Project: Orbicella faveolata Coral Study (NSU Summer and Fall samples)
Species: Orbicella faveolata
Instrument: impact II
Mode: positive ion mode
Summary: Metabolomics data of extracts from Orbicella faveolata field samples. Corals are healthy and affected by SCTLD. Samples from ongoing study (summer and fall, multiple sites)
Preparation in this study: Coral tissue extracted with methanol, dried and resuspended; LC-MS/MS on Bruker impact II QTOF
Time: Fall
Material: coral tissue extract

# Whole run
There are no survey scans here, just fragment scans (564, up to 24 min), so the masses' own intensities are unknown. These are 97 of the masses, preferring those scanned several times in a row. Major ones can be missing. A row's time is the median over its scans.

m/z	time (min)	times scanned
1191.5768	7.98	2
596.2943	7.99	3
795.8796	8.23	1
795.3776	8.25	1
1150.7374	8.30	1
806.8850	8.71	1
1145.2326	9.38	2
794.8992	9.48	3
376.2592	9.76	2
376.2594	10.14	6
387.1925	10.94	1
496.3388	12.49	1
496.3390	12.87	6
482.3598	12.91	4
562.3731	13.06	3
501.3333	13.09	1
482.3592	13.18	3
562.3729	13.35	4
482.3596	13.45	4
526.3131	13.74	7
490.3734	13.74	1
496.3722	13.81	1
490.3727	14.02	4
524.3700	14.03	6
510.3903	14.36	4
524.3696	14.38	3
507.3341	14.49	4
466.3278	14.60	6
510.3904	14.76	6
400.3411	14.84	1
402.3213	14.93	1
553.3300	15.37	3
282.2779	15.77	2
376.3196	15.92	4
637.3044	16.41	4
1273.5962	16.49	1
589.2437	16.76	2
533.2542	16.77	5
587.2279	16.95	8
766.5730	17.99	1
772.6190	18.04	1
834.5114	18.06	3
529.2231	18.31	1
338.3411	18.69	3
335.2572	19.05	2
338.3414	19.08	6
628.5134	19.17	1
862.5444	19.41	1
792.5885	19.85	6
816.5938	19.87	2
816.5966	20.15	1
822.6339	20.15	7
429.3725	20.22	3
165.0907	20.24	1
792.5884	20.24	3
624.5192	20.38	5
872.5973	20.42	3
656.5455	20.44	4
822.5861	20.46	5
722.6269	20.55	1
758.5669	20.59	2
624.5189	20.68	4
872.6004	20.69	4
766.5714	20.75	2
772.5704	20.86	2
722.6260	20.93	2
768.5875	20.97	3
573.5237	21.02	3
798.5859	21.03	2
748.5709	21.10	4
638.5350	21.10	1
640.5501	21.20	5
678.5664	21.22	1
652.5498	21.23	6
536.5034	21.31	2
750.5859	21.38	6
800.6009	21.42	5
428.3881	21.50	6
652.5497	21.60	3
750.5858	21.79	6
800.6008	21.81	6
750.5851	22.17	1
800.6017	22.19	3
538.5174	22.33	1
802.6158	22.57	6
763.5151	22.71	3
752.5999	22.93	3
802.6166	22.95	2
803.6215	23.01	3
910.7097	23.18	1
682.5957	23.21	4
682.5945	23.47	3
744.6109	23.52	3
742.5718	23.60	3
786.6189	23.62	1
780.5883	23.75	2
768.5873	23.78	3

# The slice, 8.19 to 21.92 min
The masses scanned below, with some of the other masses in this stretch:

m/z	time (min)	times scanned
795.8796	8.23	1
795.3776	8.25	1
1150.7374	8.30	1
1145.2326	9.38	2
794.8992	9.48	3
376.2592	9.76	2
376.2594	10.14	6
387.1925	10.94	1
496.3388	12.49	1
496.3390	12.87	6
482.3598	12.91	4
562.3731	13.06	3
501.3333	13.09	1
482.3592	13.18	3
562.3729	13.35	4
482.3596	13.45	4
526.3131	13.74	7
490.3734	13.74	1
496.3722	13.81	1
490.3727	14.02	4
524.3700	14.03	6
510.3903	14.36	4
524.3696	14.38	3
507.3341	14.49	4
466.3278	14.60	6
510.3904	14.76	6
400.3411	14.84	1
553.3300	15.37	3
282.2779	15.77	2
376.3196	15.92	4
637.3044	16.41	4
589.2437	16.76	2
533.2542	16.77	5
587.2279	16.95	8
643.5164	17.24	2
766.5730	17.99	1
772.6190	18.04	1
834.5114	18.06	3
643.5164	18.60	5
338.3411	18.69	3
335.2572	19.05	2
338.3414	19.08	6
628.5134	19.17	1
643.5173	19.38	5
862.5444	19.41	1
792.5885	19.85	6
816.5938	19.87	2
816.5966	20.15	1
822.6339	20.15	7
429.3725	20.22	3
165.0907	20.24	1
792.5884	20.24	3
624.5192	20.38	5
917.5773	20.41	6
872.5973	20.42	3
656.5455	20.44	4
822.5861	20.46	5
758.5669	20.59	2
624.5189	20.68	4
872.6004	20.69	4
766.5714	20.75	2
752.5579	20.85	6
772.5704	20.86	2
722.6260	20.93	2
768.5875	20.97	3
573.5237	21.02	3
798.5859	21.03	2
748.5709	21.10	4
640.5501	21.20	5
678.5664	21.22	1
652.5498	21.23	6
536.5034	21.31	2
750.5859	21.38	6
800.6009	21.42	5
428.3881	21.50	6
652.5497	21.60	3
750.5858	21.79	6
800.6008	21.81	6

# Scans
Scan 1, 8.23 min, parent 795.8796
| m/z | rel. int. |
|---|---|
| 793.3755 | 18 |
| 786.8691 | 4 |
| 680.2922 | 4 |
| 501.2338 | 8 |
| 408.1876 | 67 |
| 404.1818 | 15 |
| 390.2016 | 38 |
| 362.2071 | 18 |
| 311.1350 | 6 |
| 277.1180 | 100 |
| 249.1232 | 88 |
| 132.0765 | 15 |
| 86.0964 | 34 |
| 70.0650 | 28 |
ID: Low-mass fragments fit 86.0964 C5H12N+, 70.0650 C4H8N+. Possible markers: 86.0964 (leucine or isoleucine immonium), 70.0650 (proline immonium).

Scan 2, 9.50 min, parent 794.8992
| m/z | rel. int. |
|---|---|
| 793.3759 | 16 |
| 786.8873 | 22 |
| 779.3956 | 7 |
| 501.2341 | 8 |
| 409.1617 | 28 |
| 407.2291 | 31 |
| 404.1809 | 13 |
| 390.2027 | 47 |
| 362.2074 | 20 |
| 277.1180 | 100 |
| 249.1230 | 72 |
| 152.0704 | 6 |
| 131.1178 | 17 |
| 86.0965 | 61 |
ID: Low-mass fragments fit 131.1178 C6H15N2O+, 86.0965 C5H12N+. Possible markers: 86.0965 (leucine or isoleucine immonium).

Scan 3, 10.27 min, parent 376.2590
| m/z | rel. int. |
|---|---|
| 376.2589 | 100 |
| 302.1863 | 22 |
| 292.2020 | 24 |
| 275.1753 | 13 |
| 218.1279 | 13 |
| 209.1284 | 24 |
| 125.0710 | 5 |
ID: [M+H]+ of C21H33N3O3; best candidate, uncertain: CC(C)(C)C(=O)Nc1cc(NC(=O)C(C)(C)C)cc(NC(=O)C(C)(C)C)c1. Confidence 0.68. Likely class: Benzene and substituted derivatives.
Chance of each structure for C21H33N3O3 [M+H]+:
  CC(C)(C)C(=O)Nc1cc(NC(=O)C(C)(C)C)cc(NC(=O)C(C)(C)C)c1 0.68
  none of these 0.32
Peak formulas, by exact mass:
  125.0710 = C6H9N2O+
  209.1284 = C11H17N2O2+
  218.1279 = C12H16N3O+
  275.1753 = C16H23N2O2+
  292.2020 = C16H26N3O2+ loss of C5H8O
  302.1863 = C17H24N3O2+ loss of C4H10O
  376.2589 = precursor

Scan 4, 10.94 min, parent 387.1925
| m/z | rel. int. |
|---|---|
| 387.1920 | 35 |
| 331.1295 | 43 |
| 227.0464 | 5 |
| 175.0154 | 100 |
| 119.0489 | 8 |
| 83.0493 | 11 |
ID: Best ion formula, uncertain: C21H27N2O5+. A better scan would help confirm this.

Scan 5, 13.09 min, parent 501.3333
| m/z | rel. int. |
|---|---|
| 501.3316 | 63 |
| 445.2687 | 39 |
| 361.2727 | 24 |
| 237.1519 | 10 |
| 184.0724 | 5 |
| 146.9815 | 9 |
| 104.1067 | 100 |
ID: Mass differences fit C4H8 to 445.2687. Low-mass fragments fit 104.1067 C5H14NO+. Possible markers: 104.1067 (choline).

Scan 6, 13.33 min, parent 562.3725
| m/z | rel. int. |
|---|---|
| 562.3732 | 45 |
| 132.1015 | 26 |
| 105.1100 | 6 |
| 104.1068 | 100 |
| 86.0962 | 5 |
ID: Tentatively LDGCC 22:6, CCC=CCC=CCC=CCC=CCC=CCC=CCCC(=O)OCC(O)COC(OCC[N+](C)(C)C)C(=O)[O-] or a related isomer (C32H51NO7, [M+H]+). Confidence 0.66.
Peak formulas, by exact mass:
  86.0962 = C5H12N+
  104.1068 = C5H14NO+
  132.1015 = C6H14NO2+
  562.3732 = precursor

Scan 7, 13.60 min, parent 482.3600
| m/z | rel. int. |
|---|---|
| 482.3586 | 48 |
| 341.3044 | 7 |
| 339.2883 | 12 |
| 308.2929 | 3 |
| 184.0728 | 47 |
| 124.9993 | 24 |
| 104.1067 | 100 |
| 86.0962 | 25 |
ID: Probably LPC O-16:0, C24H52NO6P, as [M+H]+. Confidence 0.73.
Peak formulas, by exact mass:
  86.0962 = C5H12N+
  104.1067 = C5H14NO+
  124.9993 = C2H6O4P+
  339.2883 = C21H39O3+
  341.3044 = C21H41O3+
  482.3586 = precursor

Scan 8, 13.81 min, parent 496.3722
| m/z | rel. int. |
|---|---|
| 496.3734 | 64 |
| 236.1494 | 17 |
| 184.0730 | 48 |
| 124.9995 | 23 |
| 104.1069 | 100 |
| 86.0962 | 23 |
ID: Probably LPC O-17:0, C25H54NO6P, as [M+H]+. Confidence 0.79.
Peak formulas, by exact mass:
  86.0962 = C5H12N+
  104.1069 = C5H14NO+
  124.9995 = C2H6O4P+
  496.3734 = precursor

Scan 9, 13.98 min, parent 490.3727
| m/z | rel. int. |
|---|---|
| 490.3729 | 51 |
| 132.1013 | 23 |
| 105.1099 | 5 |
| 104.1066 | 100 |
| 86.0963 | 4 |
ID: Likely LDGCC 16:0, CCCCCCCCCCCCCCCC(=O)OCC(O)COC(OCC[N+](C)(C)C)C(=O)[O-] or a close isomer (C26H51NO7, [M+H]+). Confidence 0.84.
Peak formulas, by exact mass:
  86.0963 = C5H12N+
  104.1066 = C5H14NO+
  132.1013 = C6H14NO2+
  490.3729 = precursor

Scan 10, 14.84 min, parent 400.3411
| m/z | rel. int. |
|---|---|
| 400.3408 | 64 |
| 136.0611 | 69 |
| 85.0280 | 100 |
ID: The ion is C23H46NO4+. Confidence 1.00. Likely class: Fatty Acyls.
Peak formulas, by exact mass:
  85.0280 = C4H5O2+
  136.0611 = C4H10NO4+
  400.3408 = precursor

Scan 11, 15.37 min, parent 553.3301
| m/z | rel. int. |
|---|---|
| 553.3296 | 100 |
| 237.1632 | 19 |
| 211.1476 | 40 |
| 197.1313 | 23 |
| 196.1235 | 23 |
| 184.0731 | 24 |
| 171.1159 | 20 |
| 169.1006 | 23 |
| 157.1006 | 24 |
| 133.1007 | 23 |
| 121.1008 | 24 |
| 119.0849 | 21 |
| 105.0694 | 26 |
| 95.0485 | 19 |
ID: Ranked ion formulas (unconfirmed): C37H45O4+ 0.53. The first would be C37H44O4 as [M+H]+. If C37H45O4+: assigned product ions: 237.1632 C18H21+, 211.1476 C16H19+, 197.1313 C15H17+, 171.1159 C13H15+, 169.1006 C13H13+, 157.1006 C12H13+, 133.1007 C10H13+, 121.1008 C9H13+, 119.0849 C9H11+, 105.0694 C8H9+, 95.0485 C6H7O+.

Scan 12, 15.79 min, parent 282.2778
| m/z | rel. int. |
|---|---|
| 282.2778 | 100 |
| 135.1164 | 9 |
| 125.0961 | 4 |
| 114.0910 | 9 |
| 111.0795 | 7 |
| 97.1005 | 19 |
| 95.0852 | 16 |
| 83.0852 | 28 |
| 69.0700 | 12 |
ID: Likely formula C18H35NO ([M+H]+, ion C18H36NO+). Confidence 0.71. Likely class: Fatty Acyls.
Peak formulas, by exact mass:
  69.0700 = C5H9+
  83.0852 = C6H11+
  95.0852 = C7H11+
  97.1005 = C7H13+
  111.0795 = C7H11O+
  114.0910 = C6H12NO+
  125.0961 = C8H13O+
  135.1164 = C10H15+
  282.2778 = precursor

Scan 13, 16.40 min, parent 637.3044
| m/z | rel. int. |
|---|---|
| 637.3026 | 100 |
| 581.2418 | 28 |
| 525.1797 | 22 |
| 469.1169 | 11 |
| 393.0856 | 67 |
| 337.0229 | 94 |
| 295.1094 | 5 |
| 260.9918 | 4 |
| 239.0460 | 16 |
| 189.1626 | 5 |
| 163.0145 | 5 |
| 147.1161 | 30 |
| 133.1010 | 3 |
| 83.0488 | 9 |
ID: [M+H]+ of C33H50O8P2; best candidate, uncertain: CC(C)(C)c1ccc(OP2(=O)OCC3(CO2)COP(=O)(Oc2ccc(C(C)(C)C)cc2C(C)(C)C)OC3)c(C(C)(C)C)c1. Confidence 0.63.
Chance of each structure for C33H50O8P2 [M+H]+:
  CC(C)(C)c1ccc(OP2(=O)OCC3(CO2)COP(=O)(Oc2ccc(C(C)(C)C)cc2C(C)(C)C)OC3)c(C(C)(C)C)c1 0.63
  none of these 0.37
Peak formulas, by exact mass:
  83.0488 = C5H7O+
  147.1161 = C11H15+
  163.0145 = C5H8O4P+
  189.1626 = C14H21+
  239.0460 = C11H12O4P+
  260.9918 = C5H11O8P2+
  337.0229 = C11H15O8P2+
  393.0856 = C15H23O8P2+
  469.1169 = C21H27O8P2+
  525.1797 = C25H35O8P2+
  581.2418 = C29H43O8P2+ loss of C4H8
  637.3026 = precursor

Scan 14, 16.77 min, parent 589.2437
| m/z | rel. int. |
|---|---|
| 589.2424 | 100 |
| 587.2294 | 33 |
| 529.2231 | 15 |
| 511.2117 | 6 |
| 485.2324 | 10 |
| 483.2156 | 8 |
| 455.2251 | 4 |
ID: Best ion formula, uncertain: C35H33N4O5+. Confidence 0.50.
Chance of each structure for C35H32N4O5 [M+H]+:
  C=Cc1c(C)c2cc3nc(c4c5[nH]c(cc6nc(cc1[nH]2)C(C)=C6CC)c(C)c5C(=O)C4C(=O)OC)C(C=CC(=O)O)=C3C 0.43
  none of these 0.57
Peak formulas, by exact mass:
  511.2117 = C33H27N4O2+ loss of C2H6O3
  529.2231 = C33H29N4O3+ loss of C2H4O2
  589.2424 = precursor

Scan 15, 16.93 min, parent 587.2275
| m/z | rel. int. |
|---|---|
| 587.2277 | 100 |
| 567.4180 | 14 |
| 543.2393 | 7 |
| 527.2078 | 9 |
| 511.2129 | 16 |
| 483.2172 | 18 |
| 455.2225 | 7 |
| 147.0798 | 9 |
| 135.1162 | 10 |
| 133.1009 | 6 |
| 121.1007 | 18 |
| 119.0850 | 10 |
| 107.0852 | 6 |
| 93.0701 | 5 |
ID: Best ion formula, uncertain: C25H40NaO14+. A better scan would help confirm this. Confidence 0.70.
Peak formulas, by exact mass:
  93.0701 = C7H9+
  107.0852 = C8H11+
  119.0850 = C9H11+
  121.1007 = C9H13+
  133.1009 = C10H13+
  135.1162 = C10H15+
  147.0798 = C10H11O+
  455.2225 = C21H36NaO9+
  483.2172 = C22H36NaO10+
  511.2129 = C23H36NaO11+ loss of C2H4O3
  527.2078 = C23H36NaO12+ loss of C2H4O2
  543.2393 = C24H40NaO12+ loss of CO2
  587.2277 = precursor

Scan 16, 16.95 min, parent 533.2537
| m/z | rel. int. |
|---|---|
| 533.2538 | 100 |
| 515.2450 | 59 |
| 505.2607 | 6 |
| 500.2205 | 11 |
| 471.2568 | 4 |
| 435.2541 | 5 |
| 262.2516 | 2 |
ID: Likely formula C33H32N4O3 ([M+H]+, ion C33H33N4O3+). Confidence 0.79. Likely class: Tetrapyrroles and derivatives.
Peak formulas, by exact mass:
  435.2541 = C29H31N4+ loss of C4H2O3
  500.2205 = C32H28N4O2+•
  505.2607 = C32H33N4O2+ loss of CO
  515.2450 = C33H31N4O2+ loss of H2O
  533.2538 = precursor

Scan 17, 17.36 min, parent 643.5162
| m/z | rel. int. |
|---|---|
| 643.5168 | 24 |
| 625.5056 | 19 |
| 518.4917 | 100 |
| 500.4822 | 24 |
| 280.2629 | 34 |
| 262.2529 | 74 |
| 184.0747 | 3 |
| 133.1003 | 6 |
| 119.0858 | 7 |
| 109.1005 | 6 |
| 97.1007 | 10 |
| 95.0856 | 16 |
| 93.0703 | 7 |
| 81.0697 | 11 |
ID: Likely formula C36H71N2O5P ([M+H]+, ion C36H72N2O5P+). Confidence 0.73.
Chance of each structure for C36H71N2O5P [M+H]+:
  CCCCCCCCCC=CCCC=CC(O)C(COP(=O)(O)CCN)NC(=O)CCCCCCCCCCCCCCC 0.57
  none of these 0.43
Peak formulas, by exact mass:
  81.0697 = C6H9+
  93.0703 = C7H9+
  95.0856 = C7H11+
  97.1007 = C7H13+
  109.1005 = C8H13+
  119.0858 = C9H11+
  133.1003 = C10H13+
  262.2529 = C18H32N+
  280.2629 = C18H34NO+
  500.4822 = C34H62NO+
  518.4917 = C34H64NO2+
  625.5056 = C36H70N2O4P+ loss of H2O
  643.5168 = precursor

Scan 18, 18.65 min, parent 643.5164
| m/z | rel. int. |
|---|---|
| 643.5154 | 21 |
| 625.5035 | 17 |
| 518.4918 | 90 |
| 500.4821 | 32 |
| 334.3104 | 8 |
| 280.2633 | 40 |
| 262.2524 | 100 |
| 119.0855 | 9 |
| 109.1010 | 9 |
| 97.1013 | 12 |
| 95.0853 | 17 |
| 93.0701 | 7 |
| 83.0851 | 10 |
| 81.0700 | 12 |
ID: Likely formula C36H71N2O5P ([M+H]+, ion C36H72N2O5P+). Confidence 0.73.
Chance of each structure for C36H71N2O5P [M+H]+:
  CCCCCCCCCC=CCCC=CC(O)C(COP(=O)(O)CCN)NC(=O)CCCCCCCCCCCCCCC 0.57
  none of these 0.43
Peak formulas, by exact mass:
  81.0700 = C6H9+
  83.0851 = C6H11+
  93.0701 = C7H9+
  95.0853 = C7H11+
  97.1013 = C7H13+
  109.1010 = C8H13+
  119.0855 = C9H11+
  262.2524 = C18H32N+
  280.2633 = C18H34NO+
  334.3104 = C22H40NO+
  500.4821 = C34H62NO+
  518.4918 = C34H64NO2+
  625.5035 = C36H70N2O4P+ loss of H2O
  643.5154 = precursor

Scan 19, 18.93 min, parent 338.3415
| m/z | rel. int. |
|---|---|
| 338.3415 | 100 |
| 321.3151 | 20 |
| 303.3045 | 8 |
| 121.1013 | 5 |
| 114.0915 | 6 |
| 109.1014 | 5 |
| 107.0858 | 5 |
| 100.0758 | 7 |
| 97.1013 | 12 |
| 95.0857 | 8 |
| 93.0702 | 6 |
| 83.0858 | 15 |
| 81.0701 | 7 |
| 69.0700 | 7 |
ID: Likely formula C22H43NO ([M+H]+, ion C22H44NO+). Confidence 0.95. Likely class: Fatty Acyls.
Peak formulas, by exact mass:
  69.0700 = C5H9+
  81.0701 = C6H9+
  83.0858 = C6H11+
  93.0702 = C7H9+
  95.0857 = C7H11+
  97.1013 = C7H13+
  100.0758 = C5H10NO+
  107.0858 = C8H11+
  109.1014 = C8H13+
  114.0915 = C6H12NO+
  121.1013 = C9H13+
  303.3045 = C22H39+ loss of H2O + NH3
  321.3151 = C22H41O+ loss of NH3
  338.3415 = precursor

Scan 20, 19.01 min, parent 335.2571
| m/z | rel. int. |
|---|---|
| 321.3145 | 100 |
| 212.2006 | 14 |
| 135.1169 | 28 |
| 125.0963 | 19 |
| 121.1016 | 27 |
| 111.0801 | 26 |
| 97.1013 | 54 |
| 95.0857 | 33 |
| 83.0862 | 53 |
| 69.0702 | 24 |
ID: The ion is C21H35O3+. A better scan would help confirm this. Confidence 0.98.
Chance of each structure for C21H34O3 [M+H]+:
  3-[(Z)-hexadec-7-enyl]-4-methylfuran-2,5-dione, CCCCCCCCC=CCCCCCCC1=C(C)C(=O)OC1=O 0.06
  CCCC(C)CC(C)CC(C)C=C(C)c1oc(=O)c(C)c(O)c1C 0.05
  none of these 0.89
Peak formulas, by exact mass:
  69.0702 = C5H9+
  83.0862 = C6H11+
  95.0857 = C7H11+
  97.1013 = C7H13+
  111.0801 = C7H11O+
  121.1016 = C9H13+
  125.0963 = C8H13O+
  135.1169 = C10H15+

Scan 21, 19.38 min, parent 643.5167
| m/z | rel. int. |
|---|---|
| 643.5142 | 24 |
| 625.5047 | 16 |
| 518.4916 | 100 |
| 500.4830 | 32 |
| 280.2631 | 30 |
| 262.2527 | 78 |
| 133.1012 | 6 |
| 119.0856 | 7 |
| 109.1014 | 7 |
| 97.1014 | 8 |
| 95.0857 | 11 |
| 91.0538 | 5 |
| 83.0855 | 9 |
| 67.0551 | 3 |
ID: Likely formula C36H71N2O5P ([M+H]+, ion C36H72N2O5P+). Confidence 0.73.
Chance of each structure for C36H71N2O5P [M+H]+:
  CCCCCCCCCC=CCCC=CC(O)C(COP(=O)(O)CCN)NC(=O)CCCCCCCCCCCCCCC 0.57
  none of these 0.43
Peak formulas, by exact mass:
  83.0855 = C6H11+
  91.0538 = C7H7+
  95.0857 = C7H11+
  97.1014 = C7H13+
  109.1014 = C8H13+
  119.0856 = C9H11+
  133.1012 = C10H13+
  262.2527 = C18H32N+
  280.2631 = C18H34NO+
  500.4830 = C34H62NO+
  518.4916 = C34H64NO2+
  625.5047 = C36H70N2O4P+ loss of H2O
  643.5142 = precursor

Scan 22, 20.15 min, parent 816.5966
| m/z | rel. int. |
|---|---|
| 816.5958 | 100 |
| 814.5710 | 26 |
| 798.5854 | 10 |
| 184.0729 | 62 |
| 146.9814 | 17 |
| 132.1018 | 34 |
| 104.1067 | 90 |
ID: Mass differences fit H2O to 798.5854. Low-mass fragments fit 104.1067 C5H14NO+. Possible markers: 104.1067 (choline).

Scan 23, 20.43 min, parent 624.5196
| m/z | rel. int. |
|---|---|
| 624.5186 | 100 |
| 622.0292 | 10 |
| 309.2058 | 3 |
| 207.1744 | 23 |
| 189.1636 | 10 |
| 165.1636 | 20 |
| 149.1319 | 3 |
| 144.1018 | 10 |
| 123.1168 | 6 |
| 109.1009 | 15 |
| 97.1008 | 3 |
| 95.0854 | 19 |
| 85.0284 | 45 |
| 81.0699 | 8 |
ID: Ranked ion formulas (unconfirmed): C37H70NO6+ 0.70. If C37H70NO6+: assigned product ions: 309.2058 C18H29O4+, 207.1744 C14H23O+, 189.1636 C14H21+, 165.1636 C12H21+, 149.1319 C11H17+, 123.1168 C9H15+, 109.1009 C8H13+, 97.1008 C7H13+, 95.0854 C7H11+, 85.0284 C4H5O2+, 81.0699 C6H9+.

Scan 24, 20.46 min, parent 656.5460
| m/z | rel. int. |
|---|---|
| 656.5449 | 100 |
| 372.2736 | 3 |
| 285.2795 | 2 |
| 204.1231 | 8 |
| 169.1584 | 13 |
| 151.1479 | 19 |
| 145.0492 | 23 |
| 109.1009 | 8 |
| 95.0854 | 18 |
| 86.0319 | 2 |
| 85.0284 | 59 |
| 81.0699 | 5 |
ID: Low-mass fragments fit 151.1479 C11H19+, 109.1009 C8H13+, 95.0854 C7H11+, 85.0284 C4H5O2+, 81.0699 C6H9+.

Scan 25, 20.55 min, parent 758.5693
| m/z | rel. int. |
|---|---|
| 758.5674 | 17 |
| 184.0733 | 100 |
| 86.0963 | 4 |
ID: Probably PC 34:2, C42H80NO8P, as [M+H]+. A better scan would help confirm this. Confidence 0.78.
Peak formulas, by exact mass:
  86.0963 = C5H12N+
  758.5674 = precursor

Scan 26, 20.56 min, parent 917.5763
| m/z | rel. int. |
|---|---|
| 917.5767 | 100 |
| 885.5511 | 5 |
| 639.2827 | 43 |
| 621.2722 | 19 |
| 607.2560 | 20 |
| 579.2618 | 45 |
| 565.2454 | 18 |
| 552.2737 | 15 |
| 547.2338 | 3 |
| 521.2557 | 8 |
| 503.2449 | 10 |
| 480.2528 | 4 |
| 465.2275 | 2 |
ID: Likely formula C56H76N4O7 ([M+H]+, ion C56H77N4O7+). Confidence 0.74. Likely class: Tetrapyrroles and derivatives. A better scan would help confirm this.
Chance of each structure for C56H76N4O7 [M+H]+:
  C=Cc1c(C)c2cc3nc(c4c5nc(cc6[nH]c(cc1[nH]2)c(C)c6CC)C(C)=C5C(=O)OC4(OC)C(=O)OC)C(CCC(=O)OCC=C(C)CCCC(C)CCCC(C)CCCC(C)C)C3C 0.29
  C=Cc1c2[nH]c(c1C)C=C1N=C(C(=C(O)C(=O)OC)C3=NC(=CC4=NC(=C2)C(C)=C4CC)C(C)=C3C(=O)OC)C(CCC(=O)OCC=C(C)CCCC(C)CCCC(C)CCCC(C)C)C1C 0.20
  none of these 0.51
Peak formulas, by exact mass:
  480.2528 = C32H34NO3+
  521.2557 = C32H33N4O3+
  547.2338 = C33H31N4O4+
  552.2737 = C35H38NO5+
  565.2454 = C33H33N4O5+
  579.2618 = C34H35N4O5+
  607.2560 = C35H35N4O6+
  621.2722 = C36H37N4O6+
  639.2827 = C36H39N4O7+
  885.5511 = C55H73N4O6+ loss of CH4O
  917.5767 = precursor

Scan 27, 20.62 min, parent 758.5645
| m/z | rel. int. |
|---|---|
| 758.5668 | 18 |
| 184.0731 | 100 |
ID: Probably PC 34:2, C42H80NO8P, as [M+H]+. A better scan would help confirm this. Confidence 0.70.

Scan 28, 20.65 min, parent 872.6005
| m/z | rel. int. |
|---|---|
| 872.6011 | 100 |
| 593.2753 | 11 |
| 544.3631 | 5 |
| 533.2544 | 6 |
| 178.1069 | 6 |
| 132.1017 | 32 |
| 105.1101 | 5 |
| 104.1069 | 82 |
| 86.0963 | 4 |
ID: Best ion formula, uncertain: C54H82NO8+.
Peak formulas, by exact mass:
  86.0963 = C5H12N+
  104.1069 = C5H14NO+
  132.1017 = C6H14NO2+
  178.1069 = C7H16NO4+
  533.2544 = C32H37O7+
  544.3631 = C32H50NO6+
  872.6011 = precursor

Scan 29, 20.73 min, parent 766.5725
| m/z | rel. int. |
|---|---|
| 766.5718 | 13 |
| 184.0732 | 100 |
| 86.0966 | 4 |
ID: The ion is C44H81NO7P+. Confidence 0.97. Likely class: Glycerophospholipids. A better scan would help confirm this.

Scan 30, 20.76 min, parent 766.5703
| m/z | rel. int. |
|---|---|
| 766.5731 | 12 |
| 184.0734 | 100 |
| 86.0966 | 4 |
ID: Best ion formula, uncertain: C44H81NO7P+. Confidence 0.87. Likely class: Glycerophospholipids. A better scan would help confirm this.

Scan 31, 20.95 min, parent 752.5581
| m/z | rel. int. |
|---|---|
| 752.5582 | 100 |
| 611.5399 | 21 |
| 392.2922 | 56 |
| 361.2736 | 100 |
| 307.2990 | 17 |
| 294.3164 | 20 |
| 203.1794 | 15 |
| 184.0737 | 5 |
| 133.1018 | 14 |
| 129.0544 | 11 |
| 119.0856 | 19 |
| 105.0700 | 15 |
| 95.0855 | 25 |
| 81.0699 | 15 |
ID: The ion is C43H79NO7P+. Confidence 1.00. Likely class: Glycerophospholipids.
Peak formulas, by exact mass:
  81.0699 = C6H9+
  95.0855 = C7H11+
  105.0700 = C8H9+
  119.0856 = C9H11+
  129.0544 = C6H9O3+
  133.1018 = C10H13+
  203.1794 = C15H23+
  294.3164 = C20H40N+
  307.2990 = C21H39O+
  361.2736 = C23H37O3+
  611.5399 = C41H71O3+
  752.5582 = precursor

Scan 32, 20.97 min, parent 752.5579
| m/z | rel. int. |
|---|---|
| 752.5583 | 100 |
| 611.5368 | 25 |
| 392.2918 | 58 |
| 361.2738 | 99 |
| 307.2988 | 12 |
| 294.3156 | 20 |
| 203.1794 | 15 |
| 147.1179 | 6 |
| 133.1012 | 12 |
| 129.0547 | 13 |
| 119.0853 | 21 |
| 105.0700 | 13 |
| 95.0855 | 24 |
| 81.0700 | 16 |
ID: Likely formula C43H78NO7P ([M+H]+, ion C43H79NO7P+). Confidence 0.96. Likely class: Glycerophospholipids.
Peak formulas, by exact mass:
  81.0700 = C6H9+
  95.0855 = C7H11+
  105.0700 = C8H9+
  119.0853 = C9H11+
  129.0547 = C6H9O3+
  133.1012 = C10H13+
  203.1794 = C15H23+
  294.3156 = C20H40N+
  307.2988 = C21H39O+
  361.2738 = C23H37O3+
  611.5368 = C41H71O3+
  752.5583 = precursor

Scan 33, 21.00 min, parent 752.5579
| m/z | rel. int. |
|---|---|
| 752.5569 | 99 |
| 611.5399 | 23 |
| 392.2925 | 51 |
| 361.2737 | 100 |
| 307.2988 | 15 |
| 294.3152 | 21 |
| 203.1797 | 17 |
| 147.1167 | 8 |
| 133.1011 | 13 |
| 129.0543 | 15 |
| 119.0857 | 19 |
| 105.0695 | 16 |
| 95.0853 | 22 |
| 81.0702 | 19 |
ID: Likely formula C43H78NO7P ([M+H]+, ion C43H79NO7P+). Confidence 0.95. Likely class: Glycerophospholipids.
Peak formulas, by exact mass:
  81.0702 = C6H9+
  95.0853 = C7H11+
  105.0695 = C8H9+
  119.0857 = C9H11+
  129.0543 = C6H9O3+
  133.1011 = C10H13+
  147.1167 = C11H15+
  203.1797 = C15H23+
  294.3152 = C20H40N+
  307.2988 = C21H39O+
  361.2737 = C23H37O3+
  611.5399 = C41H71O3+
  752.5569 = precursor

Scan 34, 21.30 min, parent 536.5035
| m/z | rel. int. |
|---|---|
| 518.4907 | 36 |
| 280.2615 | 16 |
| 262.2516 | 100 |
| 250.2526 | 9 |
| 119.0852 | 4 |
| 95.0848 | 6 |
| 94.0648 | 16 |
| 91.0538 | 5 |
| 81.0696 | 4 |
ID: Likely formula C34H65NO3 ([M+H]+, ion C34H66NO3+). Confidence 0.96.
Peak formulas, by exact mass:
  81.0696 = C6H9+
  91.0538 = C7H7+
  94.0648 = C6H8N+
  95.0848 = C7H11+
  250.2526 = C17H32N+
  262.2516 = C18H32N+
  280.2615 = C18H34NO+
  518.4907 = C34H64NO2+ loss of H2O

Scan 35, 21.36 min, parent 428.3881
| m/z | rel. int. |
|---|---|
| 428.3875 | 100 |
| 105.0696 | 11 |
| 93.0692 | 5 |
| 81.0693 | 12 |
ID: The ion is C29H50NO+. Confidence 0.92.
Peak formulas, by exact mass:
  81.0693 = C6H9+
  93.0692 = C7H9+
  105.0696 = C8H9+
  428.3875 = precursor

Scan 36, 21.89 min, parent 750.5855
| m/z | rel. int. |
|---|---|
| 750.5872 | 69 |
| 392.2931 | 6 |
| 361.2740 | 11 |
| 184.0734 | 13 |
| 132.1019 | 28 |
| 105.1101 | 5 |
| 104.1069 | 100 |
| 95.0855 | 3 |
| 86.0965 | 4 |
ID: The ion is C44H80NO8+. Confidence 0.99. Likely class: Glycerolipids.
Peak formulas, by exact mass:
  86.0965 = C5H12N+
  104.1069 = C5H14NO+
  132.1019 = C6H14NO2+
  361.2740 = C23H37O3+
  392.2931 = C27H38NO+
  750.5872 = precursor

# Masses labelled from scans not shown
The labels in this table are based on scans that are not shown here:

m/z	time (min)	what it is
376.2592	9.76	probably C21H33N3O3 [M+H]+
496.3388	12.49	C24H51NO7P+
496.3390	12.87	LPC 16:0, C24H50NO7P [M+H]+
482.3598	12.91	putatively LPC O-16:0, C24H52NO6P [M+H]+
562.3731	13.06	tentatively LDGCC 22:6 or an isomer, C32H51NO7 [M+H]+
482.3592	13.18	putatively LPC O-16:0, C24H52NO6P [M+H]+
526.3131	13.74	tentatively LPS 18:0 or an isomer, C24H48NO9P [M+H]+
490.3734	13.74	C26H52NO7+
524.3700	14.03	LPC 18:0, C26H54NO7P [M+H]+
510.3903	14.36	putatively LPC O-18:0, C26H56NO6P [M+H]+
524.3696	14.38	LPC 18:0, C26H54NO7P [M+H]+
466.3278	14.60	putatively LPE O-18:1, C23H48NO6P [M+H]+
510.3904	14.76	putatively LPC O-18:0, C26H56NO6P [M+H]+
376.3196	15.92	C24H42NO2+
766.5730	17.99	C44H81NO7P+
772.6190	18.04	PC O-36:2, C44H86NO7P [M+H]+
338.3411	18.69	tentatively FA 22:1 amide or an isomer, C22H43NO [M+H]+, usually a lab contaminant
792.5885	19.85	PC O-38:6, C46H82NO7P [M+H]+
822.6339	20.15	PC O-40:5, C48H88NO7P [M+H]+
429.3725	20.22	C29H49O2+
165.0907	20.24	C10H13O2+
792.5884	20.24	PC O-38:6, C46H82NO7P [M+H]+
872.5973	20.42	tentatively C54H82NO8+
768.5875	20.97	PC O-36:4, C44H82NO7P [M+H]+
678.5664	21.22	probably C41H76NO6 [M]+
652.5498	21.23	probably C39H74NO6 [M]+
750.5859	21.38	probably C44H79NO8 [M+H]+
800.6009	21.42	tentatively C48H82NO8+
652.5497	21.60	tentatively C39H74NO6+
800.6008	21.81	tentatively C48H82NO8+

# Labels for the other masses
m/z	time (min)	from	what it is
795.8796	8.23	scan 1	no label
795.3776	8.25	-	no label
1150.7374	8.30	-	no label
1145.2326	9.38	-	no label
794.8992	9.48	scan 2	no label
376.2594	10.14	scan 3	tentatively CC(C)(C)C(=O)Nc1cc(NC(=O)C(C)(C)C)cc(NC(=O)C(C)(C)C)c1, C21H33N3O3 [M+H]+, usually a lab contaminant
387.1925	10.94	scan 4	tentatively C21H27N2O5+
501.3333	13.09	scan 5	no label
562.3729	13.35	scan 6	tentatively LDGCC 22:6 or an isomer, C32H51NO7 [M+H]+
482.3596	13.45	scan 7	likely LPC O-16:0, C24H52NO6P [M+H]+
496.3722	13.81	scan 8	likely LPC O-17:0, C25H54NO6P [M+H]+
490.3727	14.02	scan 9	likely LDGCC 16:0 or an isomer, C26H51NO7 [M+H]+
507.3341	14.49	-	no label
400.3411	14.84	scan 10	C23H46NO4+
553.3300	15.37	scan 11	no label
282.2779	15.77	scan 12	probably C18H35NO [M+H]+
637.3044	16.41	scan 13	tentatively CC(C)(C)c1ccc(OP2(=O)OCC3(CO2)COP(=O)(Oc2ccc(C(C)(C)C)cc2C(C)(C)C)OC3)c(C(C)(C)C)c1, C33H50O8P2 [M+H]+, usually a lab contaminant
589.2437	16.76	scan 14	tentatively C35H33N4O5+
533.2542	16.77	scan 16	probably C33H32N4O3 [M+H]+
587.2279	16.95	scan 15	tentatively C25H40NaO14+
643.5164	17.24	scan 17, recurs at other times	probably C36H71N2O5P [M+H]+ (perhaps background, or a peak's tail)
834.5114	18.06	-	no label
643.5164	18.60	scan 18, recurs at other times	probably C36H71N2O5P [M+H]+ (perhaps background, or a peak's tail)
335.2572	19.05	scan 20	probably C21H35O3+
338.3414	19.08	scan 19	probably C22H43NO [M+H]+
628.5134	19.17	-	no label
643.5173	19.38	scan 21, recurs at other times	probably C36H71N2O5P [M+H]+ (perhaps background, or a peak's tail)
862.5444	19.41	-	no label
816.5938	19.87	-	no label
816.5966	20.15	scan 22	no label
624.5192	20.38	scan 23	no label
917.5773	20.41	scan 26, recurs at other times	probably C56H76N4O7 [M+H]+ (perhaps background, or a peak's tail)
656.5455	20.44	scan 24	no label
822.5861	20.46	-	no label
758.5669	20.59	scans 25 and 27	likely PC 34:2, C42H80NO8P [M+H]+
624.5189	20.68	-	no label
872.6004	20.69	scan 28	tentatively C54H82NO8+
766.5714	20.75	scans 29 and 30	probably C44H81NO7P+
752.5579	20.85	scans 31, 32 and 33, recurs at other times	probably C43H78NO7P [M+H]+ (perhaps background, or a peak's tail)
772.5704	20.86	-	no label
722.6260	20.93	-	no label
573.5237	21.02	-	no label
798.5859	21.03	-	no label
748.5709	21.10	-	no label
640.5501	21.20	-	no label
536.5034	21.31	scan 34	probably C34H65NO3 [M+H]+
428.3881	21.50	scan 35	C29H50NO+
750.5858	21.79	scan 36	C44H80NO8+